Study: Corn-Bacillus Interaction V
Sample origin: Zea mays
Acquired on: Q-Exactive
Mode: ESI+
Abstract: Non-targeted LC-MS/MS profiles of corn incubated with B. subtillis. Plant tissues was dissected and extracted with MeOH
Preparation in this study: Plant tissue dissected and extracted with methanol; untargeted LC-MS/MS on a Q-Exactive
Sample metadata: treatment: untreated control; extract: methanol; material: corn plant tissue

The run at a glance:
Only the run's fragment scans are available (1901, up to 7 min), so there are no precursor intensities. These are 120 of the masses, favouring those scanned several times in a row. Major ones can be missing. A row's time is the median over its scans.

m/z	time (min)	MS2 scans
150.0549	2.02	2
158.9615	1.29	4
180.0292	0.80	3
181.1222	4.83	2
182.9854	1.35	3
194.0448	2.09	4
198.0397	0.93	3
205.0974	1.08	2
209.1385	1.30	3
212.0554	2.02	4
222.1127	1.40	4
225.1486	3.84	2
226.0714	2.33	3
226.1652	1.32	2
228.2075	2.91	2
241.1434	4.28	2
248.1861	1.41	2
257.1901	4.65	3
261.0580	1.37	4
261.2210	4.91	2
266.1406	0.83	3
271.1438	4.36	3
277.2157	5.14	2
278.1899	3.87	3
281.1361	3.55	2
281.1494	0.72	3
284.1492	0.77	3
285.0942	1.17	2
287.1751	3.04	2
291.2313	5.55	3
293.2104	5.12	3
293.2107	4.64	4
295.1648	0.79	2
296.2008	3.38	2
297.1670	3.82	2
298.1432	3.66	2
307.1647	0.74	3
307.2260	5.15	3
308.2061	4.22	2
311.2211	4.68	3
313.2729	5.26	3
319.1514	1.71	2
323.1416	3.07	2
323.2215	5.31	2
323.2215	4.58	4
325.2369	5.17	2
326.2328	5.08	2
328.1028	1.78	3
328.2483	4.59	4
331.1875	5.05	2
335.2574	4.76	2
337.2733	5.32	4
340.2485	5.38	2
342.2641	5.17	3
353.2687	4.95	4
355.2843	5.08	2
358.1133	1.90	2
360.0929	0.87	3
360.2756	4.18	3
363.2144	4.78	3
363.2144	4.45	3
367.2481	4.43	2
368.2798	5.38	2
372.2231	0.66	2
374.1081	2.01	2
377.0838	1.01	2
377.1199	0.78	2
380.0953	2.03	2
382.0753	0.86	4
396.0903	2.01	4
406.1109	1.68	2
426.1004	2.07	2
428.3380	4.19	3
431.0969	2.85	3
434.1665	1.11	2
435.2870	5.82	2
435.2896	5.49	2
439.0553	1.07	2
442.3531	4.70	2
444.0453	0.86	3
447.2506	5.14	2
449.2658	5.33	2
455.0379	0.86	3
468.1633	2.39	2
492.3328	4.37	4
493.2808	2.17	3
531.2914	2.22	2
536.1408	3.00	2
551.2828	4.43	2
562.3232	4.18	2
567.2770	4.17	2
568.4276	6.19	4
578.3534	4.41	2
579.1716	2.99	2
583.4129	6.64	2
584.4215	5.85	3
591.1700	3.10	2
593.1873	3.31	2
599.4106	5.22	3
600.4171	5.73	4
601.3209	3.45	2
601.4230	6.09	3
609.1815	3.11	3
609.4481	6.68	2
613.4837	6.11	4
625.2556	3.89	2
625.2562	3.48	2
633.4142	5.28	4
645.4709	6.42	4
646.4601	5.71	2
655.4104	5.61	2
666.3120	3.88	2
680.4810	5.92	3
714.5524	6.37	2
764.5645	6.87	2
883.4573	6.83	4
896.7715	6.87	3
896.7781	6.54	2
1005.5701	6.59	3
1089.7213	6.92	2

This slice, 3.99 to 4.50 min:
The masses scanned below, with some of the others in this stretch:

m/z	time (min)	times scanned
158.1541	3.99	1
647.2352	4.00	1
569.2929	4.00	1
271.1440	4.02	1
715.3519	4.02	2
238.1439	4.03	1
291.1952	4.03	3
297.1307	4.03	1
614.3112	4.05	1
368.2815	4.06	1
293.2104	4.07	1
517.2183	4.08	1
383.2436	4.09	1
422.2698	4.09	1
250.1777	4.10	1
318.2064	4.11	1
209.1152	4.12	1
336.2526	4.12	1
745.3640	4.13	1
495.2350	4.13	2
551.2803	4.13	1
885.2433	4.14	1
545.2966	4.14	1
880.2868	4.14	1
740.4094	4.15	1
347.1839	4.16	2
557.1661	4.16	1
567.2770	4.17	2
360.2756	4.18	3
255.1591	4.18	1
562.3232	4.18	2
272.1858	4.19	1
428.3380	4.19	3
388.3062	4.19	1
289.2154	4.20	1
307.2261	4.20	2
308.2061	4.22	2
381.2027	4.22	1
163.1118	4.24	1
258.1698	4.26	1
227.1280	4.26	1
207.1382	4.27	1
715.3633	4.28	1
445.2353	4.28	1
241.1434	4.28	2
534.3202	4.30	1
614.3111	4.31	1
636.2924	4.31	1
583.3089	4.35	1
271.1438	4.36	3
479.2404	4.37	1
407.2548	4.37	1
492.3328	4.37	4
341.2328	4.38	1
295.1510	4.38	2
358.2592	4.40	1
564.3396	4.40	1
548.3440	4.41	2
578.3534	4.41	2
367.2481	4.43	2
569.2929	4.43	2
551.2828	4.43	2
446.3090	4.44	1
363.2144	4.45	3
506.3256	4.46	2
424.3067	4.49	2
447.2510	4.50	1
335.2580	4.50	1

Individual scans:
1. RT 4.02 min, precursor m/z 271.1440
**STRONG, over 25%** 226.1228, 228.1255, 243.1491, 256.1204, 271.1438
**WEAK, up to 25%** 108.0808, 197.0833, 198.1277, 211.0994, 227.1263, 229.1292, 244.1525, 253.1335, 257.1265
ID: Likely formula C16H18N2O2 ([M+H]+, ion C16H19N2O2+).
Annotated peaks:
- 271.1438 C16H19N2O2+ (precursor)
- 256.1204 C15H16N2O2+•
- 253.1335 C16H17N2O+
- 243.1491 C15H19N2O+
- 228.1255 C14H16N2O+•
- 226.1228 C15H16NO+
- 211.0994 C14H13NO+•
- 198.1277 C14H16N+
- 197.0833 C13H11NO+•
- 108.0808 C7H10N+

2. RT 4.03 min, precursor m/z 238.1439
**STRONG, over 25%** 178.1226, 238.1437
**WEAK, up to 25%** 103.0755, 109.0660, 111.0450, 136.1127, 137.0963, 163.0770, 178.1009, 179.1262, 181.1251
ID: Ion formula C13H20NO3+; adduct and structure open.
Annotated peaks:
- 238.1437 C13H20NO3+ (precursor)
- 178.1226 C11H16NO+
- 137.0963 C9H13O+
- 136.1127 C9H14N+
- 103.0755 C5H11O2+

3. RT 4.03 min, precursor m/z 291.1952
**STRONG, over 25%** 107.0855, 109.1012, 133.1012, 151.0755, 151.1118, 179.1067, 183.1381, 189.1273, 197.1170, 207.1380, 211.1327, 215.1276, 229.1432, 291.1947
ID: Ion formula C18H27O3+; adduct and structure open.
Annotated peaks:
- 291.1947 C18H27O3+ (precursor)
- 211.1327 C12H19O3+
- 207.1380 C13H19O2+
- 197.1170 C11H17O3+
- 189.1273 C13H17O+
- 183.1381 C11H19O2+
- 179.1067 C11H15O2+
- 151.1118 C10H15O+
- 151.0755 C9H11O2+
- 133.1012 C10H13+
- 109.1012 C8H13+
- 107.0855 C8H11+

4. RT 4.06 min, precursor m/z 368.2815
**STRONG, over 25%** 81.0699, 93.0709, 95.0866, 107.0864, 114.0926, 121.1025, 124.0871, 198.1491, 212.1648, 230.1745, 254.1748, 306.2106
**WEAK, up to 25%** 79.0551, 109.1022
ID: Fragments with one fitting formula: 109.1022 C8H13+, 107.0864 C8H11+, 93.0709 C7H9+, 81.0699 C6H9+, 79.0551 C6H7+. No formula scored well. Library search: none.

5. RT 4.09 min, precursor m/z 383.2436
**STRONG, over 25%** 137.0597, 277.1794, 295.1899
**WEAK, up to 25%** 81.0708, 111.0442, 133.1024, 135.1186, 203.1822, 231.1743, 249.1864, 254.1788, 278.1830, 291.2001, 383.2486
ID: Likely formula C21H34O6 ([M+H]+, ion C21H35O6+). A better scan would help confirm this.
Annotated peaks:
- 295.1899 C17H27O4+
- 277.1794 C17H25O3+
- 249.1864 C16H25O2+
- 231.1743 C16H23O+
- 137.0597 C8H9O2+
- 111.0442 C6H7O2+
- 81.0708 C6H9+

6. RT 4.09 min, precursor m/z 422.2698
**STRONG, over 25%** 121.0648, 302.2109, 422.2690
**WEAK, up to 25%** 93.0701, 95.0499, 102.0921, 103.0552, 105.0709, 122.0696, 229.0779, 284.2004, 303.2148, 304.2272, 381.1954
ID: Ion formula C27H36NO3+; adduct and structure open.
Annotated peaks:
- 422.2690 C27H36NO3+ (precursor)
- 304.2272 C19H30NO2+
- 302.2109 C19H28NO2+
- 284.2004 C19H26NO+
- 121.0648 C8H9O+
- 103.0552 C8H7+
- 102.0921 C5H12NO+
- 95.0499 C6H7O+
- 93.0701 C7H9+

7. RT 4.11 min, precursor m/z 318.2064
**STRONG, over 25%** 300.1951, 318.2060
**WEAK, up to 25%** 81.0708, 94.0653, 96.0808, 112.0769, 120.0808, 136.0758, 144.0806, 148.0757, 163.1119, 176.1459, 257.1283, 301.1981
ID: Ion formula C19H28NO3+; adduct and structure open.
Annotated peaks:
- 318.2060 C19H28NO3+ (precursor)
- 300.1951 C19H26NO2+
- 163.1119 C11H15O+
- 148.0757 C9H10NO+
- 144.0806 C10H10N+
- 136.0758 C8H10NO+
- 120.0808 C8H10N+
- 96.0808 C6H10N+
- 94.0653 C6H8N+
- 81.0708 C6H9+

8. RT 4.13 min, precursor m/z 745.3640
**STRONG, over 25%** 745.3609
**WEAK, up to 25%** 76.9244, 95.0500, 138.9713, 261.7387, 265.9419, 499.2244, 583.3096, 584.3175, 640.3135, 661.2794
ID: Likely formula C34H58O16 ([M+Na]+, ion C34H58NaO16+). This ion alone may not settle the call.
Annotated peaks:
- 745.3609 C34H58NaO16+ (precursor)
- 583.3096 C28H48NaO11+
- 95.0500 C6H7O+

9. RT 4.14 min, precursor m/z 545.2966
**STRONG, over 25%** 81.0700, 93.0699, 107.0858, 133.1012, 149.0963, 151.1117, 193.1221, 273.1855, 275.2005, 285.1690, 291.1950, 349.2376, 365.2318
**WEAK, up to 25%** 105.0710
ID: Ion formula C27H45O11+; adduct and structure open.
Annotated peaks:
- 365.2318 C21H33O5+
- 349.2376 C21H33O4+
- 291.1950 C18H27O3+
- 285.1690 C15H25O5+
- 275.2005 C18H27O2+
- 273.1855 C18H25O2+
- 193.1221 C12H17O2+
- 151.1117 C10H15O+
- 149.0963 C10H13O+
- 133.1012 C10H13+
- 107.0858 C8H11+
- 93.0699 C7H9+
- 81.0700 C6H9+

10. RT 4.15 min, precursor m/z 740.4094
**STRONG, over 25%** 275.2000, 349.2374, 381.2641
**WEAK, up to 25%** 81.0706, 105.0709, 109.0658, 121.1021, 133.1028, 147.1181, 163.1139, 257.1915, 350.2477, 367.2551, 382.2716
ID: Appears at about the same time as scan 8, and together they fit one molecule, C34H58O16, as [M+Na]+ there and [M+NH4]+ here. So this ion is probably C34H62NO16+.
Annotated peaks:
- 381.2641 C22H37O5+
- 350.2477 C24H32NO+
- 349.2374 C21H33O4+
- 275.2000 C18H27O2+
- 257.1915 C18H25O+
- 109.0658 C7H9O+
- 105.0709 C8H9+
- 81.0706 C6H9+

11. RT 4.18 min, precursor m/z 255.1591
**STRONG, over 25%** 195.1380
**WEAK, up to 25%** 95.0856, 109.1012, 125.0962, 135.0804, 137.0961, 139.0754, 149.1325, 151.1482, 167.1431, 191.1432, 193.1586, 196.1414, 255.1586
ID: Likely formula C14H22O4 ([M+H]+, ion C14H23O4+).
Annotated peaks:
- 255.1586 C14H23O4+ (precursor)
- 195.1380 C12H19O2+
- 191.1432 C13H19O+
- 167.1431 C11H19O+
- 151.1482 C11H19+
- 149.1325 C11H17+
- 139.0754 C8H11O2+
- 137.0961 C9H13O+
- 135.0804 C9H11O+
- 125.0962 C8H13O+
- 109.1012 C8H13+
- 95.0856 C7H11+

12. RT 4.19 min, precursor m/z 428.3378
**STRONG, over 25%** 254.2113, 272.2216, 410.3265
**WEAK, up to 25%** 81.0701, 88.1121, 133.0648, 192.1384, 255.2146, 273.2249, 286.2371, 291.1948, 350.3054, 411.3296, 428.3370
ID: Ion formula probably C24H46NO5+.
Annotated peaks:
- 428.3370 C24H46NO5+ (precursor)
- 410.3265 C24H44NO4+
- 350.3054 C22H40NO2+
- 286.2371 C16H32NO3+
- 272.2216 C15H30NO3+
- 254.2113 C15H28NO2+
- 192.1384 C12H18NO+
- 133.0648 C9H9O+
- 88.1121 C5H14N+
- 81.0701 C6H9+

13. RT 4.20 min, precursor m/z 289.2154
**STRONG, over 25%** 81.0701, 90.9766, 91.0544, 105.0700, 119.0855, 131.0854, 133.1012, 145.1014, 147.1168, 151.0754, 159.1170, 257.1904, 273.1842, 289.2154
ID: Ion formula C19H29O2+; adduct and structure open.
Annotated peaks:
- 289.2154 C19H29O2+ (precursor)
- 273.1842 C18H25O2+
- 257.1904 C18H25O+
- 159.1170 C12H15+
- 151.0754 C9H11O2+
- 147.1168 C11H15+
- 145.1014 C11H13+
- 133.1012 C10H13+
- 131.0854 C10H11+
- 119.0855 C9H11+
- 105.0700 C8H9+
- 91.0544 C7H7+
- 81.0701 C6H9+

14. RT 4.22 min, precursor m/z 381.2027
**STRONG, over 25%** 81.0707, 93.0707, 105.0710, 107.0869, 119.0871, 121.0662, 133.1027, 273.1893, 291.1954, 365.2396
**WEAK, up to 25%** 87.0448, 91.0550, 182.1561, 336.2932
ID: Ion formula probably C19H34KO5+. This ion alone may not settle the call.

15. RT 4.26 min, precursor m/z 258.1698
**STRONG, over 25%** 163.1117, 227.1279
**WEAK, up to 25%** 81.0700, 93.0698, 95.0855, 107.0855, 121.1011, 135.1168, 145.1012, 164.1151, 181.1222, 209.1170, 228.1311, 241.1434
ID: Likely formula C13H20O4 ([M+NH4]+, ion C13H24NO4+).
Annotated peaks:
- 241.1434 C13H21O4+
- 227.1279 C12H19O4+
- 181.1222 C11H17O2+
- 163.1117 C11H15O+
- 145.1012 C11H13+
- 135.1168 C10H15+
- 95.0855 C7H11+
- 93.0698 C7H9+

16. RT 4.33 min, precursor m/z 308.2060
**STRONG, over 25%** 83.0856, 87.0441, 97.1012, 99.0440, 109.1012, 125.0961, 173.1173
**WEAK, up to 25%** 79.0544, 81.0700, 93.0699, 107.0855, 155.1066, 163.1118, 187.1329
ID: Ion formula probably C14H30NO6+. This ion alone may not settle the call.
Annotated peaks:
- 187.1329 C10H19O3+
- 173.1173 C9H17O3+
- 163.1118 C11H15O+
- 155.1066 C9H15O2+
- 125.0961 C8H13O+
- 109.1012 C8H13+
- 107.0855 C8H11+
- 99.0440 C5H7O2+
- 97.1012 C7H13+
- 93.0699 C7H9+
- 87.0441 C4H7O2+
- 83.0856 C6H11+
- 81.0700 C6H9+
- 79.0544 C6H7+

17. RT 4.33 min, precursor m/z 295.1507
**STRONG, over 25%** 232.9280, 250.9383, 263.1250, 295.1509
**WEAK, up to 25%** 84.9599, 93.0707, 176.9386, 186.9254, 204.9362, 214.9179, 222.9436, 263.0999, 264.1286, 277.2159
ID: Likely formula C14H24O5 ([M+Na]+, ion C14H24NaO5+).

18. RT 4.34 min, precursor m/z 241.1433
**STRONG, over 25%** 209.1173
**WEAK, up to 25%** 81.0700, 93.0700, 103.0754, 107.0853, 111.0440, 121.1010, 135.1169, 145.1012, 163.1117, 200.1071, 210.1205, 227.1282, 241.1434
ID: Appears at about the same time as scan 15, and together they fit one molecule, C13H20O4, as [M+NH4]+ there and [M+H]+ here. So this ion is probably C13H21O4+.
Annotated peaks:
- 241.1434 C13H21O4+ (precursor)
- 227.1282 C12H19O4+
- 209.1173 C12H17O3+
- 163.1117 C11H15O+
- 145.1012 C11H13+
- 135.1169 C10H15+
- 111.0440 C6H7O2+
- 107.0853 C8H11+
- 103.0754 C5H11O2+
- 93.0700 C7H9+
- 81.0700 C6H9+
Ranked candidates for C13H20O4 [M+H]+:
- methyl 7-(3-hydroxy-5-oxocyclopenten-1-yl)heptanoate, COC(=O)CCCCCCC1=CC(O)CC1=O 17%
- methyl 7-(2,5-dioxocyclopentyl)heptanoate, COC(=O)CCCCCCC1C(=O)CCC1=O 3%
- none of these 80%

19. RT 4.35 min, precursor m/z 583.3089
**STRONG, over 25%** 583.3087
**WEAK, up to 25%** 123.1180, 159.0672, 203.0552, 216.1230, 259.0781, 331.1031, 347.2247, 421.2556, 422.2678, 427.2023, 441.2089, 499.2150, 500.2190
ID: Likely formula C28H48O11 ([M+Na]+, ion C28H48NaO11+). This ion alone may not settle the call.
Annotated peaks:
- 583.3087 C28H48NaO11+ (precursor)
- 499.2150 C22H36NaO11+
- 441.2089 C20H34NaO9+
- 421.2556 C22H38NaO6+
- 331.1031 C14H19O9+
- 259.0781 C9H16NaO7+
- 203.0552 C8H11O6+

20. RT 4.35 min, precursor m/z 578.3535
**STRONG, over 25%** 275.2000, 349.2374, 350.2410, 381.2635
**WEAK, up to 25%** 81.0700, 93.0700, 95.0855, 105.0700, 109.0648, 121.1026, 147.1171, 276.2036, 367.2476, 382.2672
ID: Elutes with scan 19, and the two masses fit one molecule, C28H48O11, as [M+Na]+ there and [M+NH4]+ here. The ion is then C28H52NO11+.

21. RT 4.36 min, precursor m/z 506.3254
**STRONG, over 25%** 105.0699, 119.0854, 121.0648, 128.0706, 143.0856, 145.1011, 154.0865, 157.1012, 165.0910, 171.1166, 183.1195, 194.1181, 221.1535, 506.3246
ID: Fragments with one fitting formula: 171.1166 C13H15+, 157.1012 C12H13+, 154.0865 C8H12NO2+, 145.1011 C11H13+, 143.0856 C11H11+, 119.0854 C9H11+, 105.0699 C8H9+. No formula scored well. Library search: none.

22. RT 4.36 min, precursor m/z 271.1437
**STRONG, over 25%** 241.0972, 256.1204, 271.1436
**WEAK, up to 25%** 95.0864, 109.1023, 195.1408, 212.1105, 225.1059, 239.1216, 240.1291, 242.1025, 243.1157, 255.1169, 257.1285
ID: Ion formula probably C16H19N2O2+.
Annotated peaks:
- 271.1436 C16H19N2O2+ (precursor)
- 257.1285 C15H17N2O2+
- 256.1204 C15H16N2O2+•
- 241.0972 C14H13N2O2+
- 95.0864 C7H11+

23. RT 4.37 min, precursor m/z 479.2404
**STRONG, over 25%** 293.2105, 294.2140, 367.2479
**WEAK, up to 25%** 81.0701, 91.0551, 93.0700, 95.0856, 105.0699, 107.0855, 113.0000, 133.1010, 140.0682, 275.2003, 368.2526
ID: Fragments with one fitting formula: 133.1010 C10H13+, 107.0855 C8H11+, 105.0699 C8H9+, 95.0856 C7H11+, 93.0700 C7H9+, 91.0551 C7H7+, 81.0701 C6H9+. No formula scored well. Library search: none.

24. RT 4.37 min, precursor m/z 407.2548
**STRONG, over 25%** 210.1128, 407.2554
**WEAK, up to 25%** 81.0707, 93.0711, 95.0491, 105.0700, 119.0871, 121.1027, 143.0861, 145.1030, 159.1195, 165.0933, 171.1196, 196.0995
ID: Fragments with one fitting formula: 143.0861 C11H11+, 105.0700 C8H9+, 81.0707 C6H9+. No formula scored well. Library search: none.

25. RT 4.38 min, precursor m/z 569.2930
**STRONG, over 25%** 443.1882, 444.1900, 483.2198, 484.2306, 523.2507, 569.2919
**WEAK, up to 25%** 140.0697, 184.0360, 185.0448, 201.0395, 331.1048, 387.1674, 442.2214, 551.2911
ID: Likely formula C27H46O11 ([M+Na]+, ion C27H46NaO11+). A better scan would help confirm this.
Annotated peaks:
- 569.2919 C27H46NaO11+ (precursor)
- 523.2507 C25H40NaO10+
- 443.1882 C19H32NaO10+
- 387.1674 C18H27O9+
- 201.0395 C8H9O6+
- 185.0448 C8H9O5+

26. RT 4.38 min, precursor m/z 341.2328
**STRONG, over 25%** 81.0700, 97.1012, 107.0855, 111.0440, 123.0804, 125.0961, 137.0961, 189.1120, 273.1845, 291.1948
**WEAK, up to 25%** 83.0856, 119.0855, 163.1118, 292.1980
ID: A weak lead: FA 18:3;O3 methyl ester, C19H32O5, [M+H]+.
Annotated peaks:
- 291.1948 C18H27O3+
- 273.1845 C18H25O2+
- 189.1120 C9H17O4+
- 163.1118 C11H15O+
- 137.0961 C9H13O+
- 125.0961 C8H13O+
- 123.0804 C8H11O+
- 119.0855 C9H11+
- 111.0440 C6H7O2+
- 107.0855 C8H11+
- 97.1012 C7H13+
- 83.0856 C6H11+
- 81.0700 C6H9+

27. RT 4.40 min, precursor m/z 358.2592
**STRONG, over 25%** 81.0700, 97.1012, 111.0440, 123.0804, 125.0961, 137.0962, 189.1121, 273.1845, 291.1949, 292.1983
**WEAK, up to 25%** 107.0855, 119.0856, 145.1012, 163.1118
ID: Appears at about the same time as scan 26, and the two masses fit one molecule, C19H32O5, as [M+H]+ there and [M+NH4]+ here. That would make the ion C19H36NO5+.
Annotated peaks:
- 291.1949 C18H27O3+
- 273.1845 C18H25O2+
- 189.1121 C9H17O4+
- 163.1118 C11H15O+
- 145.1012 C11H13+
- 137.0962 C9H13O+
- 125.0961 C8H13O+
- 123.0804 C8H11O+
- 119.0856 C9H11+
- 111.0440 C6H7O2+
- 107.0855 C8H11+
- 97.1012 C7H13+
- 81.0700 C6H9+

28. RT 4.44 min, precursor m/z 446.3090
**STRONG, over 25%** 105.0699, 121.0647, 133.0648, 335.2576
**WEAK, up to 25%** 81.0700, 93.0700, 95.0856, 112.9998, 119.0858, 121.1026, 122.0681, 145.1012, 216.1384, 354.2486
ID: Ion formula probably C21H45NNaO7+. This ion alone may not settle the call.
Annotated peaks:
- 354.2486 C16H36NO7+
- 216.1384 C14H18NO+
- 145.1012 C11H13+
- 133.0648 C9H9O+
- 121.0647 C8H9O+
- 119.0858 C9H11+
- 105.0699 C8H9+
- 95.0856 C7H11+
- 93.0700 C7H9+
- 81.0700 C6H9+

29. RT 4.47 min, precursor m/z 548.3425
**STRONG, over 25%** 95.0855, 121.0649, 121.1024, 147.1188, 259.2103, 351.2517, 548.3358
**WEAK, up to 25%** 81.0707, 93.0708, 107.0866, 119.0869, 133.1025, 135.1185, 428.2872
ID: Fragments with one fitting formula: 95.0855 C7H11+, 93.0708 C7H9+, 81.0707 C6H9+. No formula scored well. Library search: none.

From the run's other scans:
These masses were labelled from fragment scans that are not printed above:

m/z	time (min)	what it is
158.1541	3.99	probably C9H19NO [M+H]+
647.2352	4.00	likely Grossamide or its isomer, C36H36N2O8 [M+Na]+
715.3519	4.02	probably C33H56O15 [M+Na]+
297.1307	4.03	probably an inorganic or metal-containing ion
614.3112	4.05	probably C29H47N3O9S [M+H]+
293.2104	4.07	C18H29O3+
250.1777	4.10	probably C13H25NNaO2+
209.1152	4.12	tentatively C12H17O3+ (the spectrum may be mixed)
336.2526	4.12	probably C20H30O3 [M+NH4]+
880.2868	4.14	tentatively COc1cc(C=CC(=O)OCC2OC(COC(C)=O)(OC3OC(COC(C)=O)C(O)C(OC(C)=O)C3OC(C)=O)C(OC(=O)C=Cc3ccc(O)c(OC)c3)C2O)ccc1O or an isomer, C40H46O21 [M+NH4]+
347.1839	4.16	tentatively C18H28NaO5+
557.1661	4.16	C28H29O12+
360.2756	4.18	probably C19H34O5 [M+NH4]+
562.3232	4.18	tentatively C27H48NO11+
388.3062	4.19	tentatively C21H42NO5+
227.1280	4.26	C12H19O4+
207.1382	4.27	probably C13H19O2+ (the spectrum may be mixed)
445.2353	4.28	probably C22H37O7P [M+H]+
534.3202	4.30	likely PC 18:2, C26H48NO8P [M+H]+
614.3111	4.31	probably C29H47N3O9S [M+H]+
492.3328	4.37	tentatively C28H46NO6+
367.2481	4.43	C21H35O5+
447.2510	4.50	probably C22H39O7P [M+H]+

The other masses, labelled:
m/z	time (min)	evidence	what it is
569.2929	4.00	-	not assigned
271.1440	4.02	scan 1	probably C16H18N2O2 [M+H]+
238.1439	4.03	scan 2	C13H20NO3+
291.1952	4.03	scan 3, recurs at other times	C18H27O3+ (perhaps background, or a peak's tail)
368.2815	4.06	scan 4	not assigned
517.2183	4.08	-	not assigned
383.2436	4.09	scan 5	probably C21H34O6 [M+H]+
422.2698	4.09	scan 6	C27H36NO3+
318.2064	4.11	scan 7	C19H28NO3+
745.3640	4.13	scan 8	probably C34H58O16 [M+Na]+
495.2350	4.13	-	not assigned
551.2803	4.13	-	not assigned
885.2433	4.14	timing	probably [M+Na]+ of the molecule that gives 880.2868 (C40H46O21)
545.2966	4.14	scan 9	C27H45O11+
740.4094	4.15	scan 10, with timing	probably [M+NH4]+ of the molecule that gives 745.3640 (C34H58O16)
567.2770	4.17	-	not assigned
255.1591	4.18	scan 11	probably C14H22O4 [M+H]+
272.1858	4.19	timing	probably [M+NH4]+ of the molecule that gives 255.1591 (C14H22O4)
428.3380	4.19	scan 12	tentatively C24H46NO5+
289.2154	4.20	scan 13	C19H29O2+
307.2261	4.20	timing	probably [M+H-2H2O]+ of the molecule that gives 360.2756 (C19H34O5)
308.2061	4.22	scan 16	tentatively C14H30NO6+
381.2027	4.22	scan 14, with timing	probably [M+K]+ of the molecule that gives 360.2756 (C19H34O5)
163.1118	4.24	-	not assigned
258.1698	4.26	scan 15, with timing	probably [M+NH4]+ of the molecule that gives 241.1434 (C13H20O4)
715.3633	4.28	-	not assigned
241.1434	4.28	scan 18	probably C13H20O4 [M+H]+
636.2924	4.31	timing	probably [M+Na]+ of the molecule that gives 614.3111 (C29H47N3O9S)
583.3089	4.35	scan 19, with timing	probably [M+Na]+ of the molecule that gives 578.3534 (C28H48O11)
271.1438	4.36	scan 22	tentatively C16H19N2O2+
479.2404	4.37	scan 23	not assigned
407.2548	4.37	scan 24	not assigned
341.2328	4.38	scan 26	tentatively FA 18:3;O3 methyl ester, C19H32O5 [M+H]+
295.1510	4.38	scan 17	probably C14H24O5 [M+Na]+
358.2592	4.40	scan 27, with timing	probably [M+NH4]+ of the molecule that gives 341.2328 (tentatively FA 18:3;O3 methyl ester)
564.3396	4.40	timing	probably [M+NH4]+ of the molecule that gives 569.2929 (C27H46O11)
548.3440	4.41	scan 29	not assigned
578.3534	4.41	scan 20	probably C28H48O11 [M+NH4]+
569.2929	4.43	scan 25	probably C27H46O11 [M+Na]+
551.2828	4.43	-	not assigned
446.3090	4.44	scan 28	tentatively C21H45NNaO7+
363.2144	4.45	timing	probably [M+Na]+ of the molecule that gives 341.2328 (tentatively FA 18:3;O3 methyl ester)
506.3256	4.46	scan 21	not assigned
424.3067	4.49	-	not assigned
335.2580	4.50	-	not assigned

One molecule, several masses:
- At 4.13 min, 2 masses probably come from one molecule, C34H58O16: 745.3640 [M+Na]+ and 740.4094 [M+NH4]+.
- At 4.14 min, 2 masses probably come from one molecule, tentatively COc1cc(C=CC(=O)OCC2OC(COC(C)=O)(OC3OC(COC(C)=O)C(O)C(OC(C)=O)C3OC(C)=O)C(OC(=O)C=Cc3ccc(O)c(OC)c3)C2O)ccc1O or an isomer (C40H46O21): 880.2868 [M+NH4]+ and 885.2433 [M+Na]+.
- At 4.18 min, 3 masses probably come from one molecule, C19H34O5: 360.2756 [M+NH4]+, 381.2027 [M+K]+ and 307.2261 [M+H-2H2O]+.
- At 4.18 min, 2 masses probably come from one molecule, C14H22O4: 255.1591 [M+H]+ and 272.1858 [M+NH4]+.
- At 4.28 min, 2 masses probably come from one molecule, C13H20O4: 241.1434 [M+H]+ and 258.1698 [M+NH4]+.
- At 4.31 min, 2 masses probably come from one molecule, C29H47N3O9S: 614.3111 [M+H]+ and 636.2924 [M+Na]+.
- At 4.38 min, 3 masses probably come from one molecule, tentatively FA 18:3;O3 methyl ester (C19H32O5): 341.2328 [M+H]+, 363.2144 [M+Na]+ and 358.2592 [M+NH4]+.
- At 4.41 min, 2 masses probably come from one molecule, C28H48O11: 578.3534 [M+NH4]+ and 583.3089 [M+Na]+.
- At 4.43 min, 2 masses probably come from one molecule, C27H46O11: 569.2929 [M+Na]+ and 564.3396 [M+NH4]+.